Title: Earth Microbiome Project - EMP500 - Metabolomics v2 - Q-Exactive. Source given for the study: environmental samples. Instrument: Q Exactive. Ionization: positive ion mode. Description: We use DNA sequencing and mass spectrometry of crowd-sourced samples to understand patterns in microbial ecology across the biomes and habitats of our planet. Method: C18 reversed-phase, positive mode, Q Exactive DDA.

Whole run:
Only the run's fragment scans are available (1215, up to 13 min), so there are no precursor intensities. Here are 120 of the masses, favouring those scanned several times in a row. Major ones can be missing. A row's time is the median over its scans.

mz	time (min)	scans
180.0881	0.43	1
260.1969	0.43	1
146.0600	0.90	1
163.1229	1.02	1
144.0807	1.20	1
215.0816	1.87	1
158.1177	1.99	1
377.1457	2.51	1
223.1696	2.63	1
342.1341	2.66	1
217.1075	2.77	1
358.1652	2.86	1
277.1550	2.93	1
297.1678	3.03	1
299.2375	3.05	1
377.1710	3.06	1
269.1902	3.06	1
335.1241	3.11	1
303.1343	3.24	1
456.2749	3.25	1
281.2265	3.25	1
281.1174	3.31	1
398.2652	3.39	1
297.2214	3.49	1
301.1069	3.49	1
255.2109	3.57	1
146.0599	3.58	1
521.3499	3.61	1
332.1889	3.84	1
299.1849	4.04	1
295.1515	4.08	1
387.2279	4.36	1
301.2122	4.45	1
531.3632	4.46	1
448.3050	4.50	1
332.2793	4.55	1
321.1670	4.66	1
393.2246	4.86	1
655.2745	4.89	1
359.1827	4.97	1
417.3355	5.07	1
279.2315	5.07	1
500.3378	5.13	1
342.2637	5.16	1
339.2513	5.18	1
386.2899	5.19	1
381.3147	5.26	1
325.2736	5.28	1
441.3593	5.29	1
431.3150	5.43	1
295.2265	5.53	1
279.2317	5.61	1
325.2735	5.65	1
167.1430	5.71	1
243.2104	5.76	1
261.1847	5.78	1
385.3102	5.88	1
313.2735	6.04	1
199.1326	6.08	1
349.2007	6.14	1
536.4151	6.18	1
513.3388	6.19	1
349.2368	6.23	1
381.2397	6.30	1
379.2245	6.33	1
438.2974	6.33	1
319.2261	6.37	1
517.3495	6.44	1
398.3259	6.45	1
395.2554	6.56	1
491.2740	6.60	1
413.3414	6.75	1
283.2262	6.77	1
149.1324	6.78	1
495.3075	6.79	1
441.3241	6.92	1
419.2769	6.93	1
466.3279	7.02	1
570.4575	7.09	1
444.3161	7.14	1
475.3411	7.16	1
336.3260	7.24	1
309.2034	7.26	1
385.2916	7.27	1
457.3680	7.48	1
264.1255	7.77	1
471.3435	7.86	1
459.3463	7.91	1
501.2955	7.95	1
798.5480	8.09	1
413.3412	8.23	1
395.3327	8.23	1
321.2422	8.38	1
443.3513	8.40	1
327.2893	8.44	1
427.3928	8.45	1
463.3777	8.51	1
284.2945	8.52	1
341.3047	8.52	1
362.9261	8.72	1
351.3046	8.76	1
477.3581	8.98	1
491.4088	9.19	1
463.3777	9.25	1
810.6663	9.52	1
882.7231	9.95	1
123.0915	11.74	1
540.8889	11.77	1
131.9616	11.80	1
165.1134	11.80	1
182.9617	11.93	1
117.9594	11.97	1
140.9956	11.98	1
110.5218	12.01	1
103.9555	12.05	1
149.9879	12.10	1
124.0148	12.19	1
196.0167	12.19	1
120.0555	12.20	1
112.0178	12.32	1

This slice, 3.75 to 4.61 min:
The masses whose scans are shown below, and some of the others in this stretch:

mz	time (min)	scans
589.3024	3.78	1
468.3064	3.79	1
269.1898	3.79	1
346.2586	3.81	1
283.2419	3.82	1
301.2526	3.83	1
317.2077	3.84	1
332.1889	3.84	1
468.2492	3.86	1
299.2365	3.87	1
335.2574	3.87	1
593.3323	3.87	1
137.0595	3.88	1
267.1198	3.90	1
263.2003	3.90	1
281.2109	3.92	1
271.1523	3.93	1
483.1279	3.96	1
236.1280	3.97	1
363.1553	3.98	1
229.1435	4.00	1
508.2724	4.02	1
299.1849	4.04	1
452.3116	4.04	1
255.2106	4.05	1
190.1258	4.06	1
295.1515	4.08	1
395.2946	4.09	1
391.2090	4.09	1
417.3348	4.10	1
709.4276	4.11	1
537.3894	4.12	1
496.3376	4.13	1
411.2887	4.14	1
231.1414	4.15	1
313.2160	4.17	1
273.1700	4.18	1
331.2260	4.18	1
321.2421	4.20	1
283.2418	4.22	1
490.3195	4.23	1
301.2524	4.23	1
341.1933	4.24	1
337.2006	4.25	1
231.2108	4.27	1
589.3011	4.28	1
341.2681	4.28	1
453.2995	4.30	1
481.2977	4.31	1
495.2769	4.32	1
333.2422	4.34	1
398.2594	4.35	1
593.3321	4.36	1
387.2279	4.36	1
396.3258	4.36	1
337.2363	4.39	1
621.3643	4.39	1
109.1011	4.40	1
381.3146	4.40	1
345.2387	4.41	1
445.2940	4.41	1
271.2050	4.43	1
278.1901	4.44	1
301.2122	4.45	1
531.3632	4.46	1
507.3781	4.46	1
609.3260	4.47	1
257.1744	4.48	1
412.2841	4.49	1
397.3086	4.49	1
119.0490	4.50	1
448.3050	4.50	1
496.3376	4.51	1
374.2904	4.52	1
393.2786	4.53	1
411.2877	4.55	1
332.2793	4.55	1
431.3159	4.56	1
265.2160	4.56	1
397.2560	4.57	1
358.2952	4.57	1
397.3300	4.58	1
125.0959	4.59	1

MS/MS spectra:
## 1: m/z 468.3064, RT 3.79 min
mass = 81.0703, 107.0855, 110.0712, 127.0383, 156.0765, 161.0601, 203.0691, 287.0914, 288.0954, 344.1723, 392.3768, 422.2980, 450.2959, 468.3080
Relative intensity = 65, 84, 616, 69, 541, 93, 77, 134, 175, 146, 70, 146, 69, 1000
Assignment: Ion formula C24H42N3O6+; adduct and structure open.
Peaks: 81.0703: C6H9+; 107.0855: C8H11+; 110.0712: C5H8N3+; 127.0383: C6H7O3+; 156.0765: C6H10N3O2+; 161.0601: C10H9O2+; 203.0691: C10H9N3O2+•; 450.2959: C24H40N3O5+ (H2O lost); 468.3080: C24H42N3O6+ precursor
Structure candidates for C24H41N3O6 [M+H]+, most likely first: CCCCCCCCC1OOC(CCCCCCCC(=O)NC(Cc2cnc[nH]2)C(=O)O)O1 (in silico), p=11%; none of these, p=89%

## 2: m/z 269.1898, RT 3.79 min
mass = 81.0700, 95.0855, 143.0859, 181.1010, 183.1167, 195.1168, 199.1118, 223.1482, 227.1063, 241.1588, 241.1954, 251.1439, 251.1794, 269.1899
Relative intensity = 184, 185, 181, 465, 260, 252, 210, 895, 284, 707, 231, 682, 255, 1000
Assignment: Ion formula C19H25O+; adduct and structure open.
Peaks: 81.0700: C6H9+ (C13H16O lost); 95.0855: C7H11+ (C12H14O lost); 143.0859: C11H11+ (C8H14O lost); 181.1010: C14H13+ (C5H12O lost); 183.1167: C14H15+ (C5H10O lost); 195.1168: C15H15+ (C4H10O lost); 199.1118: C14H15O+ (C5H10 lost); 223.1482: C17H19+ (C2H6O lost); 241.1588: C17H21O+ (C2H4 lost); 241.1954: C18H25+ (CO lost); 251.1794: C19H23+ (H2O lost); 269.1899: C19H25O+ precursor

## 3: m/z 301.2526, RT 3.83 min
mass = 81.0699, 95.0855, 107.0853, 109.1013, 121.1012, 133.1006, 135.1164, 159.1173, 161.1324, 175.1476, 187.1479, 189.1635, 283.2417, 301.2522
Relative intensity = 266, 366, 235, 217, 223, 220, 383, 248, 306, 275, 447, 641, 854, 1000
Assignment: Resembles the [M+H-H2O]+ spectrum of Androsterone (CC12CCC3C(CCC4CC(O)CCC43C)C1CCC2=O, m/z 273.2213); the precursor differs by +C2H4. Ion formula C21H33O+. The scaffold is a hypothesis.
Peaks: 81.0699: C6H9+; 95.0855: C7H11+; 107.0853: C8H11+ (C13H22O lost); 109.1013: C8H13+ (C13H20O lost); 121.1012: C9H13+ (C12H20O lost); 133.1006: C10H13+ (C11H20O lost); 135.1164: C10H15+ (C11H18O lost); 159.1173: C12H15+ (C9H18O lost); 161.1324: C12H17+ (C9H16O lost); 175.1476: C13H19+ (C8H14O lost); 187.1479: C14H19+ (C7H14O lost); 189.1635: C14H21+ (C7H12O lost); 283.2417: C21H31+ (H2O lost); 301.2522: C21H33O+ precursor

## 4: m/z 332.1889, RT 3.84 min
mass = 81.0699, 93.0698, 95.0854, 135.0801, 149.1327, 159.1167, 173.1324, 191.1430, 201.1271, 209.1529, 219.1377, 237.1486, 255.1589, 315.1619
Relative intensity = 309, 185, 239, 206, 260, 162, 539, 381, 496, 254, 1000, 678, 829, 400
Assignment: Ion formula C16H30NO4S+; adduct and structure open.
Peaks: 81.0699: C6H9+; 93.0698: C7H9+; 95.0854: C7H11+; 135.0801: C9H11O+; 149.1327: C11H17+ (C5H13NO4S lost); 159.1167: C12H15+; 173.1324: C13H17+; 191.1430: C13H19O+; 201.1271: C14H17O+; 209.1529: C13H21O2+ (C3H9NO2S lost); 219.1377: C14H19O2+; 237.1486: C14H21O3+; 255.1589: C14H23O4+ (C2H7NS lost); 315.1619: C16H27O4S+ (NH3 lost)

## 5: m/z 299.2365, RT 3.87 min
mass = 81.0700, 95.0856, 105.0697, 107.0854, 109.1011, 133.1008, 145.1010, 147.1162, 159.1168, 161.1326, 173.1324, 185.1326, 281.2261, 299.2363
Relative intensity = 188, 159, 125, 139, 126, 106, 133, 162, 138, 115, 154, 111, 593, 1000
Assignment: Ion formula C21H31O+; adduct and structure open. Class: Steroids and steroid derivatives.
Peaks: 81.0700: C6H9+; 95.0856: C7H11+; 105.0697: C8H9+ (C13H22O lost); 107.0854: C8H11+ (C13H20O lost); 109.1011: C8H13+ (C13H18O lost); 133.1008: C10H13+ (C11H18O lost); 145.1010: C11H13+ (C10H18O lost); 147.1162: C11H15+ (C10H16O lost); 159.1168: C12H15+ (C9H16O lost); 161.1326: C12H17+ (C9H14O lost); 173.1324: C13H17+ (C8H14O lost); 185.1326: C14H17+ (C7H14O lost); 281.2261: C21H29+ (H2O lost); 299.2363: C21H31O+ precursor

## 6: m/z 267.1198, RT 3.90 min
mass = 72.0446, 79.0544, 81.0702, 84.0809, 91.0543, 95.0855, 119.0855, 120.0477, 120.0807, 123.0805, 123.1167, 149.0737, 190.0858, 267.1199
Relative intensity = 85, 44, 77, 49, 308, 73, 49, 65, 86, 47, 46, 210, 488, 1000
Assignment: Fragments with one fitting formula: 123.1167 C9H15+, 123.0805 C8H11O+, 120.0807 C8H10N+, 95.0855 C7H11+, 91.0543 C7H7+, 84.0809 C5H10N+, 81.0702 C6H9+, 79.0544 C6H7+, 72.0446 C3H6NO+. Possible markers: 120.0807 (phenylalanine immonium), 91.0543 (benzyl or tropylium). No confident formula. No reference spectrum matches.

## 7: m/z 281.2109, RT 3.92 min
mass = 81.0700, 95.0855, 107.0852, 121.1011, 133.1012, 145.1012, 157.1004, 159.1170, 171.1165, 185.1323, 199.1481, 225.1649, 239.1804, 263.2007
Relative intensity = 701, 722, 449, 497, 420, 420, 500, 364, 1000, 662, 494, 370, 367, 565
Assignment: Ion formula C17H29O3+; adduct and structure open.
Peaks: 81.0700: C6H9+; 95.0855: C7H11+ (C10H18O3 lost); 107.0852: C8H11+ (C9H18O3 lost); 121.1011: C9H13+ (C8H16O3 lost); 133.1012: C10H13+ (C7H16O3 lost); 145.1012: C11H13+; 185.1323: C14H17+; 199.1481: C15H19+; 263.2007: C17H27O2+ (H2O lost)

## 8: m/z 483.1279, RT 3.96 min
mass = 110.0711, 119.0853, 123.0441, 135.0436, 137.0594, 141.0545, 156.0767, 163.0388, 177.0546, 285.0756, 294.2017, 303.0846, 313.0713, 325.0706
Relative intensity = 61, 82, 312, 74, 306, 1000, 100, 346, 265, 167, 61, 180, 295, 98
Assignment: Fragments with one fitting formula: 156.0767 C6H10N3O2+, 141.0545 C7H9O3+, 123.0441 C7H7O2+, 119.0853 C9H11+, 110.0711 C5H8N3+. No confident formula. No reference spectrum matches.

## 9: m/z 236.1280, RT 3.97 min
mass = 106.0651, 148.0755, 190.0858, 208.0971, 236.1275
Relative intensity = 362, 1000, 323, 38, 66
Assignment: Likely ethyl 3-(4-acetamidophenyl)propanoate, CCOC(=O)CCc1ccc(NC(C)=O)cc1 (C13H17NO3, [M+H]+).
Peaks: 106.0651: C7H8N+ (C6H10O3 lost); 148.0755: C9H10NO+ (C4H8O2 lost); 190.0858: C11H12NO2+ (C2H6O lost); 236.1275: C13H18NO3+ precursor
Structure candidates for C13H17NO3 [M+H]+, most likely first: ethyl 3-(4-acetamidophenyl)propanoate, CCOC(=O)CCc1ccc(NC(C)=O)cc1, p=74%; none of these, p=26%

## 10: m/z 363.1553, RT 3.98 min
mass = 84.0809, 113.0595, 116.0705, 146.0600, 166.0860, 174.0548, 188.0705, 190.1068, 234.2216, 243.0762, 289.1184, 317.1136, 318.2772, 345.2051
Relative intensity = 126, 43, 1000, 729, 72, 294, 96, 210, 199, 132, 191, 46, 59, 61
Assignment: Ion C18H23N2O6+, likely [M+H]+ of C18H22N2O6; structure open. Class: Carboxylic acids and derivatives.
Peaks: 84.0809: C5H10N+; 113.0595: C6H9O2+; 116.0705: C5H10NO2+; 146.0600: C9H8NO+; 166.0860: C9H12NO2+ (C9H11NO4 lost); 174.0548: C10H8NO2+ (C8H15NO4 lost); 188.0705: C11H10NO2+ (C7H13NO4 lost); 190.1068: C8H16NO4+ (C10H7NO2 lost); 243.0762: C13H11N2O3+ (C5H12O3 lost); 289.1184: C15H17N2O4+ (C3H6O2 lost); 317.1136: C16H17N2O5+ (C2H6O lost)
Structure candidates for C18H22N2O6 [M+H]+, most likely first: CCOC(=O)CC(NC(=O)CC1C(=O)Nc2ccccc21)C(=O)OCC (in silico), p=19%; none of these, p=81%

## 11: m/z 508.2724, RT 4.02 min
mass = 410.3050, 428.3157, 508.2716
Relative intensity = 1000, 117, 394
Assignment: Ion C27H42NO6S+, likely [M+H]+ of C27H41NO6S; structure open. Class: Steroids and steroid derivatives.
Peaks: 410.3050: C27H40NO2+ (H2O4S lost); 428.3157: C27H42NO3+ (SO3 lost); 508.2716: C27H42NO6S+ precursor

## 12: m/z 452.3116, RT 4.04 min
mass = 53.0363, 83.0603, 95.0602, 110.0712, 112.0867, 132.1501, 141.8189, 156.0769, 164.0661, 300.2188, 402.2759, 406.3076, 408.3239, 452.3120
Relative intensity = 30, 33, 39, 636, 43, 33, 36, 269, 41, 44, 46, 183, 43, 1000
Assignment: Ion C24H42N3O5+, likely [M+H]+ of C24H41N3O5; structure open.
Peaks: 83.0603: C4H7N2+; 95.0602: C5H7N2+; 110.0712: C5H8N3+; 112.0867: C5H10N3+; 132.1501: C6H18N3+; 156.0769: C6H10N3O2+; 164.0661: C4H10N3O4+; 402.2759: C23H36N3O3+; 406.3076: C23H40N3O3+ (CH2O2 lost); 452.3120: C24H42N3O5+ precursor
Structure candidates for C24H41N3O5 [M+H]+, most likely first: O=C(O)CCCCCCCCCCCCCCCCC(=O)NC(Cc1cnc[nH]1)C(=O)O (in silico), p=12%; O=C(CCCCCCCC1OC1CCCCCCCCO)NC(Cc1cnc[nH]1)C(=O)O (in silico), p=4%; none of these, p=84%

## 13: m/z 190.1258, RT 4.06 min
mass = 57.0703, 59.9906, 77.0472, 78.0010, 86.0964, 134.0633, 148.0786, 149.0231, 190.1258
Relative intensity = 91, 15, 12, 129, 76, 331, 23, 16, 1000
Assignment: Ion C9H20NOS+, likely [M+H]+ of C9H19NOS; structure open.
Peaks: 57.0703: C4H9+ (C5H11NOS lost); 59.9906: CH2NS+ (C8H18O lost); 78.0010: CH4NOS+ (C8H16 lost); 86.0964: C5H12N+ (C4H8OS lost); 134.0633: C5H12NOS+ (C4H8 lost); 148.0786: C6H14NOS+ (C3H6 lost); 190.1258: C9H20NOS+ precursor

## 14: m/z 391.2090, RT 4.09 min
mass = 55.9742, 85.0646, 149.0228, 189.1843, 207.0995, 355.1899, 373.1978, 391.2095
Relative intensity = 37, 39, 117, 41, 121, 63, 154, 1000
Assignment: Ion formula C20H32NaO6+; adduct and structure open.
Peaks: 85.0646: C5H9O+; 149.0228: C8H5O3+; 189.1843: C11H25O2+; 207.0995: C10H16NaO3+ (C10H16O3 lost); 373.1978: C20H30NaO5+ (H2O lost); 391.2095: C20H32NaO6+ precursor

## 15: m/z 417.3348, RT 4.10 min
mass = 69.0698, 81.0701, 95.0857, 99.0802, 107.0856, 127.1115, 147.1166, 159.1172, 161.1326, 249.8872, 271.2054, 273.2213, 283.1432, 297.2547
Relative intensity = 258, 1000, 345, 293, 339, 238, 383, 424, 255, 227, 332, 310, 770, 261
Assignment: Ion formula probably C27H45O3+. A better scan would help confirm this.
Peaks: 69.0698: C5H9+; 81.0701: C6H9+; 95.0857: C7H11+; 99.0802: C6H11O+; 107.0856: C8H11+; 127.1115: C8H15O+; 147.1166: C11H15+; 159.1172: C12H15+; 161.1326: C12H17+; 271.2054: C19H27O+ (C8H18O2 lost); 273.2213: C19H29O+ (C8H16O2 lost)

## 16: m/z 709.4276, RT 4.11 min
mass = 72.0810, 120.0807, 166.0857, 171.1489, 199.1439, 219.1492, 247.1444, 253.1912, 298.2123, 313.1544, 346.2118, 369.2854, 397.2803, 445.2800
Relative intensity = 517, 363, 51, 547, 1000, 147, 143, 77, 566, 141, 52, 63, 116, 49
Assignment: Ion C38H57N6O7+, likely [M+H]+ of C38H56N6O7; structure open.
Peaks: 72.0810: C4H10N+; 120.0807: C8H10N+; 166.0857: C9H12NO2+; 171.1489: C9H19N2O+; 199.1439: C10H19N2O2+; 219.1492: C13H19N2O+; 247.1444: C14H19N2O2+; 253.1912: C14H25N2O2+; 298.2123: C15H28N3O3+; 313.1544: C18H21N2O3+; 346.2118: C19H28N3O3+; 369.2854: C19H37N4O3+; 397.2803: C20H37N4O4+; 445.2800: C24H37N4O4+
Structure candidates for C38H56N6O7 [M+H]+, most likely first: CC(C)C(N)C(=O)NC(C(=O)NC(C(=O)NC(C(=O)NC(Cc1ccccc1)C(=O)NC(Cc1ccccc1)C(=O)O)C(C)C)C(C)C)C(C)C (in silico), p=22%; none of these, p=78%

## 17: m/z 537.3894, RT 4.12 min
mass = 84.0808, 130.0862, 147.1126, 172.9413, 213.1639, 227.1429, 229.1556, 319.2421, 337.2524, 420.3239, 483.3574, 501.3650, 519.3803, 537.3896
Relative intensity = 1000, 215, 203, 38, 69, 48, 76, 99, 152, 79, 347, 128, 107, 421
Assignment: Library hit: Lys-CA; C30H52N2O6; [M+H]+; CC(CCC(=O)NC(CCCCN)C(=O)O)C1CCC2C3C(O)CC4CC(O)CCC4(C)C3CC(O)C12C.
Peaks: 84.0808: C5H10N+; 130.0862: C6H12NO2+; 147.1126: C6H15N2O2+; 213.1639: C16H21+; 227.1429: C16H19O+; 483.3574: C30H47N2O3+ (3 H2O lost); 519.3803: C30H51N2O5+ (H2O lost); 537.3896: C30H53N2O6+ precursor

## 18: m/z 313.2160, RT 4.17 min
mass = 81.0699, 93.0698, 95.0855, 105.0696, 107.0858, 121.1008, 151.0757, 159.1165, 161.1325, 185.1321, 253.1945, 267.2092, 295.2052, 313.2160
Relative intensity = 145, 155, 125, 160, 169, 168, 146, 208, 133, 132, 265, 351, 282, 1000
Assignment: Ion formula C21H29O2+; adduct and structure open.
Peaks: 81.0699: C6H9+; 93.0698: C7H9+; 95.0855: C7H11+; 105.0696: C8H9+; 107.0858: C8H11+; 121.1008: C9H13+ (C12H16O2 lost); 151.0757: C9H11O2+ (C12H18 lost); 159.1165: C12H15+ (C9H14O2 lost); 161.1325: C12H17+ (C9H12O2 lost); 185.1321: C14H17+ (C7H12O2 lost); 253.1945: C19H25+ (C2H4O2 lost); 295.2052: C21H27O+ (H2O lost); 313.2160: C21H29O2+ precursor

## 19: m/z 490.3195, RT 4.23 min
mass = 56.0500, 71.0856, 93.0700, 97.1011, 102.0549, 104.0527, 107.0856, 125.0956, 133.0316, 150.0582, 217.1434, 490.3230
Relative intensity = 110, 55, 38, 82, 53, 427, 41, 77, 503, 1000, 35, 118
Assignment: Fragments with one fitting formula: 125.0956 C8H13O+, 102.0549 C4H8NO2+, 97.1011 C7H13+, 71.0856 C5H11+. Tentative formulas, best first: C25H48NO6S+ 0.50. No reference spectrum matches.

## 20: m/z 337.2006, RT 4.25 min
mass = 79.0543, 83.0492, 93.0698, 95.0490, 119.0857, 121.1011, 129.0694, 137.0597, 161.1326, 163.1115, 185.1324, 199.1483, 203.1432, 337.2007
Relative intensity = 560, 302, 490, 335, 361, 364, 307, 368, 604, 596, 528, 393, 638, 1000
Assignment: Ion formula C19H29O5+; adduct and structure open.
Peaks: 79.0543: C6H7+; 83.0492: C5H7O+; 93.0698: C7H9+; 95.0490: C6H7O+; 119.0857: C9H11+; 121.1011: C9H13+; 129.0694: C10H9+; 137.0597: C8H9O2+; 161.1326: C12H17+ (C7H12O5 lost); 163.1115: C11H15O+ (C8H14O4 lost); 185.1324: C14H17+ (C5H12O5 lost); 199.1483: C15H19+ (C4H10O5 lost); 203.1432: C14H19O+ (C5H10O4 lost); 337.2007: C19H29O5+ precursor

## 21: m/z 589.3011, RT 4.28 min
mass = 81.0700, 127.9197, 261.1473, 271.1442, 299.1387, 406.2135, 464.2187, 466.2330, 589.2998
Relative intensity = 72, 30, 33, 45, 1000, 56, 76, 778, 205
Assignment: Ion C33H41N4O6+, likely [M+H]+ of C33H40N4O6; structure open.
Peaks: 81.0700: C6H9+; 271.1442: C16H19N2O2+; 299.1387: C17H19N2O3+; 464.2187: C26H30N3O5+ (C7H11NO lost); 466.2330: C26H32N3O5+ (C7H9NO lost); 589.2998: C33H41N4O6+ precursor
Structure candidates for C33H40N4O6 [M+H]+, most likely first: CC=C1C(=CC2=NC(=Cc3[nH]c(CC4NC(=O)C(CC)=C4C)c(C)c3CCC(=O)O)C(CCC(=O)O)=C2C)NC(=O)C1C (in silico), p=12%; none of these, p=88%

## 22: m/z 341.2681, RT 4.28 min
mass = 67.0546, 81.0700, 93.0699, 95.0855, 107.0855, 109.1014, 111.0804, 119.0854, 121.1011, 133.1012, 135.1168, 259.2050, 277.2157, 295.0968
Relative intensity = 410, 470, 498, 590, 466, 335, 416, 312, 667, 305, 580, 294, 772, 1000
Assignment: Ion C20H37O4+, likely [M+H]+ of C20H36O4; structure open.
Peaks: 67.0546: C5H7+; 81.0700: C6H9+; 93.0699: C7H9+; 95.0855: C7H11+; 107.0855: C8H11+; 109.1014: C8H13+; 111.0804: C7H11O+; 119.0854: C9H11+; 121.1011: C9H13+; 133.1012: C10H13+; 135.1168: C10H15+; 259.2050: C18H27O+; 277.2157: C18H29O2+
Structure candidates for C20H36O4 [M+H]+, most likely first: dimethyl (E)-octadec-9-enedioate, COC(=O)CCCCCCCC=CCCCCCCCC(=O)OC, p=24%; none of these, p=76%

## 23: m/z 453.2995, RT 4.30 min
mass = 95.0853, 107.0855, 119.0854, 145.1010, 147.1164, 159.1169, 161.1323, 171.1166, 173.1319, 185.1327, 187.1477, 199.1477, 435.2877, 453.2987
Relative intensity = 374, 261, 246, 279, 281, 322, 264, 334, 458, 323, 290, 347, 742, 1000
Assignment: Ion formula C29H41O4+; adduct and structure open.
Peaks: 95.0853: C7H11+; 107.0855: C8H11+; 119.0854: C9H11+; 145.1010: C11H13+; 147.1164: C11H15+; 159.1169: C12H15+; 161.1323: C12H17+; 171.1166: C13H15+; 173.1319: C13H17+; 185.1327: C14H17+; 187.1477: C14H19+; 199.1477: C15H19+; 435.2877: C29H39O3+ (H2O lost); 453.2987: C29H41O4+ precursor

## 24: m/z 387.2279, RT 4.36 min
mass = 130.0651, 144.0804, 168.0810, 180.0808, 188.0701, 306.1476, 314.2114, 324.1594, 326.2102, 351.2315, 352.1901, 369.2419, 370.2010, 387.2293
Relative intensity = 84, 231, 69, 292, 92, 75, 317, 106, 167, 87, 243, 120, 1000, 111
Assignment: Ion C22H31N2O4+, likely [M+H]+ of C22H30N2O4; structure open.
Peaks: 130.0651: C9H8N+; 144.0804: C10H10N+; 168.0810: C12H10N+; 180.0808: C13H10N+; 188.0701: C11H10NO2+ (C11H21NO2 lost); 314.2114: C20H28NO2+ (C2H3NO2 lost); 324.1594: C20H22NO3+; 352.1901: C22H26NO3+ (H2O + NH3 lost); 370.2010: C22H28NO4+ (NH3 lost); 387.2293: C22H31N2O4+ precursor
Structure candidates for C22H30N2O4 [M+H]+, most likely first: CCOC(=O)CCCCCCCC1NC(C(=O)O)Cc2c1[nH]c1ccccc21 (in silico), p=16%; none of these, p=84%

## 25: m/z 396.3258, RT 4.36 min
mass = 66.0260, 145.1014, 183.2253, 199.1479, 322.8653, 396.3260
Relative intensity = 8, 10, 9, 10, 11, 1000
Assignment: Ion formula probably C27H42NO+. Another ion of the same compound would help confirm this.

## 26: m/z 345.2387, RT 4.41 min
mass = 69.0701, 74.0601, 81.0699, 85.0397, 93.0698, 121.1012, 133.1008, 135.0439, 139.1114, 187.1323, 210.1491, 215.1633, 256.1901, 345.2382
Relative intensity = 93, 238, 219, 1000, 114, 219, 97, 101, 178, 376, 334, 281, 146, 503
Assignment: Fragments with one fitting formula: 139.1114 C9H15O+, 133.1008 C10H13+, 121.1012 C9H13+, 93.0698 C7H9+, 85.0397 C3H5N2O+, 81.0699 C6H9+, 74.0601 C3H8NO+, 69.0701 C5H9+. Tentative formulas, best first: C17H33N2O5+ 0.17. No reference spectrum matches.

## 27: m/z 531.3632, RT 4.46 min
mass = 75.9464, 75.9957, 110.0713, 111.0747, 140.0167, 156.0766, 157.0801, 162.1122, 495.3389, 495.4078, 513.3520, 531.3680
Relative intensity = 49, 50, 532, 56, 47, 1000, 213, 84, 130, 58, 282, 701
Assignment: Mass differences fit H2O to 513.3520. Fragments with one fitting formula: 162.1122 C7H16NO3+, 156.0766 C6H10N3O2+, 110.0713 C5H8N3+. Possible markers: 110.0713 (histidine immonium). No confident formula. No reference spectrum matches.

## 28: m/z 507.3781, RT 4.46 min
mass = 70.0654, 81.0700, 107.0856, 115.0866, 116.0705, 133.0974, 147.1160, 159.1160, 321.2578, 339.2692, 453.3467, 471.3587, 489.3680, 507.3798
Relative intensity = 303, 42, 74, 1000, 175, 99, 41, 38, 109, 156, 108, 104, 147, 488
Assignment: Ion C29H51N2O5+, likely [M+H]+ of C29H50N2O5; structure open.
Peaks: 70.0654: C4H8N+; 81.0700: C6H9+; 107.0856: C8H11+; 115.0866: C5H11N2O+; 116.0705: C5H10NO2+; 133.0974: C5H13N2O2+; 147.1160: C11H15+; 453.3467: C29H45N2O2+ (3 H2O lost); 471.3587: C29H47N2O3+ (2 H2O lost); 489.3680: C29H49N2O4+ (H2O lost); 507.3798: C29H51N2O5+ precursor
Structure candidates for C29H50N2O5 [M+H]+, most likely first: Ornithine-DCA, CC(CCC(=O)NC(CCCN)C(=O)O)C1CCC2C3CCC4CC(O)CCC4(C)C3CC(O)C12C (in silico), p=9%; CC(CCC(=O)NCCCC(N)C(=O)O)C1CCC2C3C(O)CC4CC(O)CCC4(C)C3CCC12C (in silico), p=3%; CC(CCC(=O)NCCCC(N)C(=O)O)C1CCC2C3CC(O)C4CC(O)CCC4(C)C3CCC12C (in silico), p=3%; none of these, p=85%

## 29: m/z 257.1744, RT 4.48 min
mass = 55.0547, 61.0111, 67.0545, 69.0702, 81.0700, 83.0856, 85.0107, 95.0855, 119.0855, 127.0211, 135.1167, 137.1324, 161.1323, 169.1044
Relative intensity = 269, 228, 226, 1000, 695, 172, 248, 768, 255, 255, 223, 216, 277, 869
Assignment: Ion formula probably C14H25O4+.
Peaks: 55.0547: C4H7+; 67.0545: C5H7+ (C9H18O4 lost); 69.0702: C5H9+ (C9H16O4 lost); 81.0700: C6H9+ (C8H16O4 lost); 83.0856: C6H11+ (C8H14O4 lost); 95.0855: C7H11+ (C7H14O4 lost); 119.0855: C9H11+; 135.1167: C10H15+ (C4H10O4 lost); 137.1324: C10H17+ (C4H8O4 lost); 161.1323: C12H17+

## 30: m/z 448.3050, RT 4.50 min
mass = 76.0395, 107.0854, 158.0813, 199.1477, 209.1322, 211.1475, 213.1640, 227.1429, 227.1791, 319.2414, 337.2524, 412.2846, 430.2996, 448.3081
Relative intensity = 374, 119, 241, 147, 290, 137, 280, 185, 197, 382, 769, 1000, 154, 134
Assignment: glycocholic acid, C26H43NO6, [M+H-H2O]+, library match (level 2). SMILES CC(CCC(=O)NCC(=O)O)C1CCC2C3C(O)CC4CC(O)CCC4(C)C3CC(O)C12C A positional isomer or stereoisomer could give the same spectrum.
Peaks: 76.0395: C2H6NO2+; 107.0854: C8H11+; 158.0813: C7H12NO3+; 199.1477: C15H19+; 209.1322: C16H17+; 211.1475: C16H19+; 213.1640: C16H21+; 227.1429: C16H19O+; 227.1791: C17H23+; 319.2414: C24H31+; 337.2524: C24H33O+; 412.2846: C26H38NO3+ (2 H2O lost); 448.3081: C26H42NO5+ precursor

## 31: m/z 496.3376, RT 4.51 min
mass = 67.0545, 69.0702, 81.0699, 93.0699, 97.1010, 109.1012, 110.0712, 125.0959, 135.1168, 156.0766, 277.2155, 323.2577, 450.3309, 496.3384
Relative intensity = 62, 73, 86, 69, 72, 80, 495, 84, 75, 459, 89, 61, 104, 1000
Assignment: Tentative formulas, best first: C26H46N3O6+ 0.85. The first would be C26H45N3O6 as [M+H]+. Under C26H46N3O6+: fragments: 450.3309 C25H44N3O4+, 323.2577 C20H35O3+, 277.2155 C18H29O2+, 156.0766 C6H10N3O2+, 135.1168 C10H15+, 125.0959 C8H13O+, 110.0712 C5H8N3+, 109.1012 C8H13+, 97.1010 C7H13+, 93.0699 C7H9+, 81.0699 C6H9+, 69.0702 C5H9+, 67.0545 C5H7+. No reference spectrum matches.

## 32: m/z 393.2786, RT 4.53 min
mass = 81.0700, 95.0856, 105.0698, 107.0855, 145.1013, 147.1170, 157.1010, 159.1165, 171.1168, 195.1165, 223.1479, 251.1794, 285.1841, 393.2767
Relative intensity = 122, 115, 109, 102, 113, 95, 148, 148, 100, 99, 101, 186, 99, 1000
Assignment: Ion formula C27H37O2+; adduct and structure open.
Peaks: 81.0700: C6H9+; 95.0856: C7H11+; 105.0698: C8H9+; 107.0855: C8H11+; 145.1013: C11H13+; 147.1170: C11H15+; 157.1010: C12H13+; 159.1165: C12H15+; 171.1168: C13H15+; 195.1165: C15H15+ (C12H22O2 lost); 223.1479: C17H19+ (C10H18O2 lost); 251.1794: C19H23+ (C8H14O2 lost); 285.1841: C19H25O2+ (C8H12 lost); 393.2767: C27H37O2+ precursor

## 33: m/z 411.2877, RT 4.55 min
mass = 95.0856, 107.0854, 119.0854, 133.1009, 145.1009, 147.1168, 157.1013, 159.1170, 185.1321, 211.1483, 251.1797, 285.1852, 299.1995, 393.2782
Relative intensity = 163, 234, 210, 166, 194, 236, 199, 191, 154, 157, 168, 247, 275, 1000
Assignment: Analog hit: 9-acetyl-17-hydroxy-10,14-dimethyl-20-oxahexacyclo[11.9.0.0<2,10>.0<4,9>.0<14, 19>.0<19,21>]docosane | CC(=O)C12CCCCC1CC1C3CC4OC45CC(O)CCC5(C)C3CCC12C | [M+H-H2O]+ | delta +42.0106 | +C2H2O. That gives C27H39O3+. The link is tentative.
Peaks: 95.0856: C7H11+; 107.0854: C8H11+; 119.0854: C9H11+; 133.1009: C10H13+; 145.1009: C11H13+; 147.1168: C11H15+; 157.1013: C12H13+; 159.1170: C12H15+; 185.1321: C14H17+; 211.1483: C16H19+; 393.2782: C27H37O2+ (H2O lost)

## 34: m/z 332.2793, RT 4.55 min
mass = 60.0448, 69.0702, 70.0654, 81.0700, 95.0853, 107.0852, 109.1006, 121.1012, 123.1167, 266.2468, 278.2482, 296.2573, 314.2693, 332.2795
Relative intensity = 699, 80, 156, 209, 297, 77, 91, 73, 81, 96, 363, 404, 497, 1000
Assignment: Ion C18H38NO4+, likely [M+H]+ of C18H37NO4; structure open.
Peaks: 60.0448: C2H6NO+; 69.0702: C5H9+; 70.0654: C4H8N+; 81.0700: C6H9+; 95.0853: C7H11+; 107.0852: C8H11+; 109.1006: C8H13+; 121.1012: C9H13+; 123.1167: C9H15+; 266.2468: C17H32NO+; 278.2482: C18H32NO+ (3 H2O lost); 296.2573: C18H34NO2+ (2 H2O lost); 314.2693: C18H36NO3+ (H2O lost); 332.2795: C18H38NO4+ precursor
Structure candidates for C18H37NO4 [M+H]+, most likely first: OCC(O)CCCCCCCCCCC1CCC(O)C(CO)N1, p=14%; none of these, p=86%

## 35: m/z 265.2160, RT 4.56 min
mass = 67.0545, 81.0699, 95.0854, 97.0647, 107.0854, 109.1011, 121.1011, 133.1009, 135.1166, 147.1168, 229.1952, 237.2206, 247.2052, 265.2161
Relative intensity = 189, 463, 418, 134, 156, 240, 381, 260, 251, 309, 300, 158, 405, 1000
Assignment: Ion formula C17H29O2+; adduct and structure open.
Peaks: 67.0545: C5H7+ (C12H22O2 lost); 81.0699: C6H9+ (C11H20O2 lost); 95.0854: C7H11+ (C10H18O2 lost); 97.0647: C6H9O+ (C11H20O lost); 107.0854: C8H11+ (C9H18O2 lost); 109.1011: C8H13+ (C9H16O2 lost); 121.1011: C9H13+ (C8H16O2 lost); 133.1009: C10H13+ (C7H16O2 lost); 135.1166: C10H15+ (C7H14O2 lost); 147.1168: C11H15+ (C6H14O2 lost); 229.1952: C17H25+ (2 H2O lost); 237.2206: C16H29O+ (CO lost); 247.2052: C17H27O+ (H2O lost); 265.2161: C17H29O2+ precursor

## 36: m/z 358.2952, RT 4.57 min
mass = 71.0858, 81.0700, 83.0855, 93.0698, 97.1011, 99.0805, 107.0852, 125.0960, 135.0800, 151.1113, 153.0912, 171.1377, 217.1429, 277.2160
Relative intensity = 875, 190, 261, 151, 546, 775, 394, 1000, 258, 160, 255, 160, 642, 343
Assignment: Ion formula C20H40NO4+; adduct and structure open.
Peaks: 71.0858: C5H11+; 81.0700: C6H9+; 83.0855: C6H11+; 93.0698: C7H9+; 97.1011: C7H13+; 99.0805: C6H11O+; 107.0852: C8H11+; 125.0960: C8H13O+; 135.0800: C9H11O+; 151.1113: C10H15O+; 153.0912: C9H13O2+; 171.1377: C10H19O2+ (C10H21NO2 lost); 217.1429: C11H21O4+ (C9H19N lost); 277.2160: C18H29O2+

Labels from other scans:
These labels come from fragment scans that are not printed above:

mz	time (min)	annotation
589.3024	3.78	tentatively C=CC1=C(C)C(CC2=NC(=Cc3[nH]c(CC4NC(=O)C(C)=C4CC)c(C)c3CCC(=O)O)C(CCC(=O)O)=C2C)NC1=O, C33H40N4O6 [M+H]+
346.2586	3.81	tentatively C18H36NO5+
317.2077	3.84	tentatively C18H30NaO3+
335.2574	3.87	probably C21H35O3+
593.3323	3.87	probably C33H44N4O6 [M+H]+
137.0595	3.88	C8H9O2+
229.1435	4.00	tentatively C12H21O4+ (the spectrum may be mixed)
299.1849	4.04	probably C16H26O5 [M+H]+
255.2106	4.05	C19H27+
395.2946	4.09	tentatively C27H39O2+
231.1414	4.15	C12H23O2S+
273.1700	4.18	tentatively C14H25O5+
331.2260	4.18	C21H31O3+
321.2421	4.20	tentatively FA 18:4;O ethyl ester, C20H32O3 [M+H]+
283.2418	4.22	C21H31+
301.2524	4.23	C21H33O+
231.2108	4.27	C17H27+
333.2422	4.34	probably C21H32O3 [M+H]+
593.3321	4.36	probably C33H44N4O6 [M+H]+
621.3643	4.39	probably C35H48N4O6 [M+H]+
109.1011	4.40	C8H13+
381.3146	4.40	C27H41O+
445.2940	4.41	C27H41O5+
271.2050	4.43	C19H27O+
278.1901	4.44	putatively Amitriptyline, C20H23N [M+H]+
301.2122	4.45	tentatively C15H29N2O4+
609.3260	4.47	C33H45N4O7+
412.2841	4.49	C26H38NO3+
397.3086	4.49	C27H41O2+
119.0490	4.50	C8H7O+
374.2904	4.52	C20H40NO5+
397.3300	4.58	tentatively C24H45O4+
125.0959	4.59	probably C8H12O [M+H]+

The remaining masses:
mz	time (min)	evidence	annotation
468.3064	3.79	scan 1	C24H42N3O6+
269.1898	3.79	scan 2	C19H25O+
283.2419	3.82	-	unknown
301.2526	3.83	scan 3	C21H33O+
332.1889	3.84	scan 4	C16H30NO4S+
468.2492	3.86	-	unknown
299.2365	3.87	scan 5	C21H31O+
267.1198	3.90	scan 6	unknown
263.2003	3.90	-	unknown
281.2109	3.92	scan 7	C17H29O3+
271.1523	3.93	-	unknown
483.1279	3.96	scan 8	unknown
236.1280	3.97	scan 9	likely ethyl 3-(4-acetamidophenyl)propanoate, C13H17NO3 [M+H]+
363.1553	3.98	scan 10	probably C18H22N2O6 [M+H]+
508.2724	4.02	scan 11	probably C27H41NO6S [M+H]+
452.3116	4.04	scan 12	probably C24H41N3O5 [M+H]+
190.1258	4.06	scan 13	probably C9H19NOS [M+H]+
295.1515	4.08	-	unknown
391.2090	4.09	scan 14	C20H32NaO6+
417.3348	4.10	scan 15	tentatively C27H45O3+
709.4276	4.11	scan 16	probably C38H56N6O7 [M+H]+
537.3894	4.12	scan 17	putatively Lys-CA, C30H52N2O6 [M+H]+
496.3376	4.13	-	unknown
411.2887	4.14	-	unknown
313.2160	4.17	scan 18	C21H29O2+
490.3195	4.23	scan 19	unknown
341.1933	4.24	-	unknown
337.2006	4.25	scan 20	C19H29O5+
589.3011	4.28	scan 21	probably C33H40N4O6 [M+H]+
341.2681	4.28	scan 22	probably C20H36O4 [M+H]+
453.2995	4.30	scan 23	C29H41O4+
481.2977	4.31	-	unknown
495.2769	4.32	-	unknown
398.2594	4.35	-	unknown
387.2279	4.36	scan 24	probably C22H30N2O4 [M+H]+
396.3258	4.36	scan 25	tentatively C27H42NO+
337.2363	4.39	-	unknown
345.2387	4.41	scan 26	unknown
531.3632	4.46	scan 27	unknown
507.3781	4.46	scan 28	probably C29H50N2O5 [M+H]+
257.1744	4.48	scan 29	tentatively C14H25O4+
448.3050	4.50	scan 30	putatively glycocholic acid, C26H43NO6 [M+H-H2O]+
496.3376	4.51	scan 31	unknown
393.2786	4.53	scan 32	C27H37O2+
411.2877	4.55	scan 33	C27H39O3+
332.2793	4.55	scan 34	probably C18H37NO4 [M+H]+
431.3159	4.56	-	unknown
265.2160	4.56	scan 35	C17H29O2+
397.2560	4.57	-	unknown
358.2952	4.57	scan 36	C20H40NO4+